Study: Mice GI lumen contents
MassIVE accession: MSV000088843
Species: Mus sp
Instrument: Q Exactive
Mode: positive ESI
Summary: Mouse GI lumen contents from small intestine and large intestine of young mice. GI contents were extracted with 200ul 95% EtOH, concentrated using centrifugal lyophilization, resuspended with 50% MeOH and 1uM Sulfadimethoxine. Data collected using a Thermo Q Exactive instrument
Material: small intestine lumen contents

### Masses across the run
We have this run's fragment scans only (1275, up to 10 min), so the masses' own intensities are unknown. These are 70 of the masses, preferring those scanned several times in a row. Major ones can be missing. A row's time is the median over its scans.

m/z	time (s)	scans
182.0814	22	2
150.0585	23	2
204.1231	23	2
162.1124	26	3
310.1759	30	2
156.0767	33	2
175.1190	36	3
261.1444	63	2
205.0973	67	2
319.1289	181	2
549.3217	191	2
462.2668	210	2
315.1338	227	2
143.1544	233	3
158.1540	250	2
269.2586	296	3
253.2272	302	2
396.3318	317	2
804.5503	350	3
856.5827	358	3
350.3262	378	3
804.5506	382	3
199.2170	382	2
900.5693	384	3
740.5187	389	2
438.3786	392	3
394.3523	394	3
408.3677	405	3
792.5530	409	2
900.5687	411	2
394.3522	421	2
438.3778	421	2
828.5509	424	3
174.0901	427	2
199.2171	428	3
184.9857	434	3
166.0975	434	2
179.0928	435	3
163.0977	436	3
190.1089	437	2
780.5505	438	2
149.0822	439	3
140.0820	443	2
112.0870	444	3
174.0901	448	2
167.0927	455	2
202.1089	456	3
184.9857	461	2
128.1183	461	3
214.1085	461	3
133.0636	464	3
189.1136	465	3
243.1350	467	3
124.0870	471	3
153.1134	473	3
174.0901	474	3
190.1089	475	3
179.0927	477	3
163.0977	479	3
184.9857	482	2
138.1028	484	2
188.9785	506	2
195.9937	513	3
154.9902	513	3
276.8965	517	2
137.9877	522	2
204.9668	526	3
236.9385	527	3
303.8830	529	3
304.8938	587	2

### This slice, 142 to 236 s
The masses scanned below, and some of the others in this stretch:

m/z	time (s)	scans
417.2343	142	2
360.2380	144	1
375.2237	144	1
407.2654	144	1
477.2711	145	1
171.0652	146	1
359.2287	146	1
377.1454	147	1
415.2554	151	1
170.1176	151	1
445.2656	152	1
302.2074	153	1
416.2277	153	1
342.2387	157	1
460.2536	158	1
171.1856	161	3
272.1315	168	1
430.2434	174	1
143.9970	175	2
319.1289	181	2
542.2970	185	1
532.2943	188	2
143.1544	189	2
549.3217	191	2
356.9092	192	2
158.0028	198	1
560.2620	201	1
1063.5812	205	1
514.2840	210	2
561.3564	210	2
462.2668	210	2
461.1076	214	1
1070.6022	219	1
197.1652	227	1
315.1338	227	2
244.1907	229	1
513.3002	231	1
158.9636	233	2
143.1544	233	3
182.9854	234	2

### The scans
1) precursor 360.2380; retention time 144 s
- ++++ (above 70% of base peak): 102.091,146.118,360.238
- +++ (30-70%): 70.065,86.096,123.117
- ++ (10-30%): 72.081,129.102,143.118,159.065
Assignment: Likely formula C18H33NO6 ([M+H]+, ion C18H34NO6+). This scan alone may not settle the call.
Annotated peaks: 70.065 C4H8N+ | 72.081 C4H10N+ | 86.096 C5H12N+ | 102.091 C5H12NO+ | 123.117 C9H15+ | 146.118 C7H16NO2+ | 159.065 C7H11O4+ | 360.238 C18H34NO6+ (precursor)

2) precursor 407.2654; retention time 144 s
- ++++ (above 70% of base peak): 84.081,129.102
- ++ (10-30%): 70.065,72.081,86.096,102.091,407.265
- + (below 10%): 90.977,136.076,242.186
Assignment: Tentatively Ile-Lys-Phe, CCC(C)C(N)C(=O)NC(CCCCN)C(=O)NC(Cc1ccccc1)C(=O)O or a related isomer (C21H34N4O4, [M+H]+). Likely class: Polypeptides.
Annotated peaks: 70.065 C4H8N+ | 72.081 C4H10N+ | 84.081 C5H10N+ | 86.096 C5H12N+ | 102.091 C5H12NO+ | 129.102 C6H13N2O+ | 136.076 C8H10NO+ | 242.186 C12H24N3O2+ (loss of C9H11NO2) | 407.265 C21H35N4O4+ (precursor)

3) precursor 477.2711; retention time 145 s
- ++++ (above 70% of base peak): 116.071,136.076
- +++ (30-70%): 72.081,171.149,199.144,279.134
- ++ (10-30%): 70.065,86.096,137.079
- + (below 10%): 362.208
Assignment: Likely formula C24H36N4O6 ([M+H]+, ion C24H37N4O6+). Likely class: Polypeptides.
Possible structures for C24H36N4O6 [M+H]+ (probability): CC(C)C(N)C(=O)NC(C(=O)NC(Cc1ccc(O)cc1)C(=O)N1CCCC1C(=O)O)C(C)C (in silico) 0.19 | something else 0.81
Annotated peaks: 70.065 C4H8N+ | 72.081 C4H10N+ | 86.096 C5H12N+ | 116.071 C5H10NO2+ | 136.076 C8H10NO+ | 171.149 C9H19N2O+ | 199.144 C10H19N2O2+ | 279.134 C14H19N2O4+ (loss of C10H18N2O2) | 362.208 C19H28N3O4+ (loss of C5H9NO2)

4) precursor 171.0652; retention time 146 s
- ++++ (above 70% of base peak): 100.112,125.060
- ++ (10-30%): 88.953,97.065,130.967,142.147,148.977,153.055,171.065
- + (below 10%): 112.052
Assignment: The ion is C8H11O4+. Much of the strong signal is not assigned to this ion.

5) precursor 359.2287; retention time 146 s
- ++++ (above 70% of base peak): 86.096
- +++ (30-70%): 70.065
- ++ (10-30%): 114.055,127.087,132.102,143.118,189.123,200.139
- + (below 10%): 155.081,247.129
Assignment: Ion formula probably C16H31N4O5+.
Annotated peaks: 70.065 C4H8N+ | 86.096 C5H12N+ | 114.055 C5H8NO2+ | 127.087 C6H11N2O+ | 132.102 C6H14NO2+ | 143.118 C7H15N2O+ | 155.081 C7H11N2O2+ | 189.123 C8H17N2O3+ (loss of C8H14N2O2) | 200.139 C9H18N3O2+ (loss of C7H13NO3) | 247.129 C10H19N2O5+ (loss of C6H12N2)

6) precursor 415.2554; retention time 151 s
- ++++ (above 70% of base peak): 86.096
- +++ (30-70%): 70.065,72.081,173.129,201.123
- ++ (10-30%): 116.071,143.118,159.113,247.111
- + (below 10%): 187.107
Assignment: Likely formula C19H34N4O6 ([M+H]+, ion C19H35N4O6+).
Possible structures for C19H34N4O6 [M+H]+ (probability): CC(C)CC(N)C(=O)NC(CO)C(=O)NC(C(=O)N1CCCC1C(=O)O)C(C)C (in silico) 0.08 | CCC(C)C(N)C(=O)NC(CO)C(=O)NC(C(=O)N1CCCC1C(=O)O)C(C)C (in silico) 0.04 | something else 0.88
Annotated peaks: 70.065 C4H8N+ | 72.081 C4H10N+ | 86.096 C5H12N+ | 116.071 C5H10NO2+ | 143.118 C7H15N2O+ | 159.113 C7H15N2O2+ | 173.129 C8H17N2O2+ | 187.107 C8H15N2O3+ | 201.123 C9H17N2O3+

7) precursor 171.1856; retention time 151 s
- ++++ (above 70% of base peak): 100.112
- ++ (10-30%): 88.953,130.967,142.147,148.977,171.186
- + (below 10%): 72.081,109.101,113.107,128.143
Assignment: Likely formula C10H22N2 ([M+H]+, ion C10H23N2+).
Annotated peaks: 72.081 C4H10N+ (loss of C6H13N) | 100.112 C6H14N+ (loss of C4H9N) | 113.107 C6H13N2+ (loss of C4H10) | 128.143 C8H18N+ (loss of C2H5N) | 171.186 C10H23N2+ (precursor)

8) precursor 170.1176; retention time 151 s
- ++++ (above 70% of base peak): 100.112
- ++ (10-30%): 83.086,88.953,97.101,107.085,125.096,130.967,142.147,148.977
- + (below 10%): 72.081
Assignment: Likely formula C9H15NO2 ([M+H]+, ion C9H16NO2+).
Annotated peaks: 72.081 C4H10N+ (loss of C5H6O2) | 83.086 C6H11+ (loss of C3H5NO2) | 97.101 C7H13+ (loss of C2H3NO2) | 100.112 C6H14N+ (loss of C3H2O2) | 107.085 C8H11+ (loss of CH5NO2) | 125.096 C8H13O+ (loss of CH3NO)

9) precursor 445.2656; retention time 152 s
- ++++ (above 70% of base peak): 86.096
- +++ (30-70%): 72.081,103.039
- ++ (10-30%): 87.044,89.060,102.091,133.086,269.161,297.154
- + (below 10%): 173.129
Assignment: Ion formula probably C20H37N4O7+.
Annotated peaks: 72.081 C4H10N+ | 86.096 C5H12N+ | 87.044 C4H7O2+ | 89.060 C4H9O2+ | 102.091 C5H12NO+ | 103.039 C4H7O3+ | 133.086 C6H13O3+ | 173.129 C8H17N2O2+ | 269.161 C12H21N4O3+ (loss of C8H16O4)

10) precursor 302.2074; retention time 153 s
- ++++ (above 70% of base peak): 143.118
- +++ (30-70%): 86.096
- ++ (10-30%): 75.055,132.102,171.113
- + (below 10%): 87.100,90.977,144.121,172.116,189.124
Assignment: Likely formula C14H27N3O4 ([M+H]+, ion C14H28N3O4+).
Possible structures for C14H27N3O4 [M+H]+ (probability): Gly-Ile-Ile, CCC(C)C(NC(=O)C(NC(=O)CN)C(C)CC)C(=O)O 0.17 | Gly-Leu-Ile, CCC(C)C(NC(=O)C(CC(C)C)NC(=O)CN)C(=O)O 0.05 | Gly-Ile-Leu, CCC(C)C(NC(=O)CN)C(=O)NC(CC(C)C)C(=O)O 0.04 | something else 0.74
Annotated peaks: 75.055 C2H7N2O+ | 86.096 C5H12N+ | 132.102 C6H14NO2+ (loss of C8H14N2O2) | 143.118 C7H15N2O+ (loss of C7H13NO3) | 171.113 C8H15N2O2+ (loss of C6H13NO2)

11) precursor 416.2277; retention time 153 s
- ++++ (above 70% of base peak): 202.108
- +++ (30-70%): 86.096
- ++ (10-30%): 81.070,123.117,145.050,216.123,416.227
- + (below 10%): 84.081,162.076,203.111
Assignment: Likely formula C20H33NO8 ([M+H]+, ion C20H34NO8+). This scan alone may not settle the call.
Annotated peaks: 81.070 C6H9+ | 84.081 C5H10N+ | 86.096 C5H12N+ | 123.117 C9H15+ | 145.050 C6H9O4+ | 162.076 C6H12NO4+ | 202.108 C9H16NO4+ | 216.123 C10H18NO4+ | 416.227 C20H34NO8+ (precursor)

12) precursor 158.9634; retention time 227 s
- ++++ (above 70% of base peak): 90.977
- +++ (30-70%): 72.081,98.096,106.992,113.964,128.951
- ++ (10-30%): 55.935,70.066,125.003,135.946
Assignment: No formula scored well. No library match.

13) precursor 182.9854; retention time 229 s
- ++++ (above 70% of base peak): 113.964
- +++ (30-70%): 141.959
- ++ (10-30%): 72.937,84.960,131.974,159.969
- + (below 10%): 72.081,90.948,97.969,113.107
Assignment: Likely inorganic or metal-containing ion.

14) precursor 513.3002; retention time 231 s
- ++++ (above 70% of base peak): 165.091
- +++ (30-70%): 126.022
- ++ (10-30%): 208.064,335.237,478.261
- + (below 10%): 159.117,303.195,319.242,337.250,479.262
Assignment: Ion formula probably C26H45N2O6S+. Another ion of the same compound would help confirm this.
Annotated peaks: 126.022 C2H8NO3S+ | 159.117 C12H15+ | 165.091 C10H13O2+ | 208.064 C7H14NO4S+ | 303.195 C19H27O3+ | 478.261 C26H40NO5S+ (loss of H2O + NH3)

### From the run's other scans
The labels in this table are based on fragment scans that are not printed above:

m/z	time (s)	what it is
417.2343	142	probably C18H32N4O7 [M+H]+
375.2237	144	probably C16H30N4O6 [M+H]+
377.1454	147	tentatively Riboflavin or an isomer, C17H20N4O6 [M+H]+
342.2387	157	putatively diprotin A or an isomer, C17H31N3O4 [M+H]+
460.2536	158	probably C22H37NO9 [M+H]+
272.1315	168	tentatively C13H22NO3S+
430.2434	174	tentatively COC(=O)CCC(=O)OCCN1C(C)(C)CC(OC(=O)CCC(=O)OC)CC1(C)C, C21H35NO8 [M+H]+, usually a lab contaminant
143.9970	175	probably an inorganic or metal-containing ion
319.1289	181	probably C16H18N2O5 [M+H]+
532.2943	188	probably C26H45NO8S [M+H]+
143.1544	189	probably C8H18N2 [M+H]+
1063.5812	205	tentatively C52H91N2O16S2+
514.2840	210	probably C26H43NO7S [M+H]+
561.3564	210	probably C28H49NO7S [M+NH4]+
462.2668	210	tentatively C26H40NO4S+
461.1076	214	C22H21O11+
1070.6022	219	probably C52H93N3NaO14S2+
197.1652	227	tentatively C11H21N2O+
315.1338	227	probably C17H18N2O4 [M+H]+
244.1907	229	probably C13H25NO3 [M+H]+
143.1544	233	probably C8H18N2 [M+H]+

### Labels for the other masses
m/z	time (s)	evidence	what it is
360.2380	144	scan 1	probably C18H33NO6 [M+H]+
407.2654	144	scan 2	tentatively Ile-Lys-Phe or an isomer, C21H34N4O4 [M+H]+
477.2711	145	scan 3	probably C24H36N4O6 [M+H]+
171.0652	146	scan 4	probably C8H11O4+ (the spectrum may be mixed)
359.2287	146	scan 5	tentatively C16H31N4O5+
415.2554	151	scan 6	probably C19H34N4O6 [M+H]+
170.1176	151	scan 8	probably C9H15NO2 [M+H]+
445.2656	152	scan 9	tentatively C20H37N4O7+
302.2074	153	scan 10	probably C14H27N3O4 [M+H]+
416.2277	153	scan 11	probably C20H33NO8 [M+H]+
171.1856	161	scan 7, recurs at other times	probably C10H22N2 [M+H]+ (perhaps background, or a peak's tail)
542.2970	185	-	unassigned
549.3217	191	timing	probably [M+NH4]+ of the molecule that gives 532.2943 (C26H45NO8S)
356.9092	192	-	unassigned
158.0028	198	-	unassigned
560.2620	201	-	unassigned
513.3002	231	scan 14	tentatively C26H45N2O6S+
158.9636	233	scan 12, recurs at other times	unassigned (perhaps background, or a peak's tail)
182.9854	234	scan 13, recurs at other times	probably an inorganic or metal-containing ion (perhaps background, or a peak's tail)

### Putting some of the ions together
- At 188 s, 2 masses probably come from one molecule, C26H45NO8S: 532.2943 [M+H]+ and 549.3217 [M+NH4]+.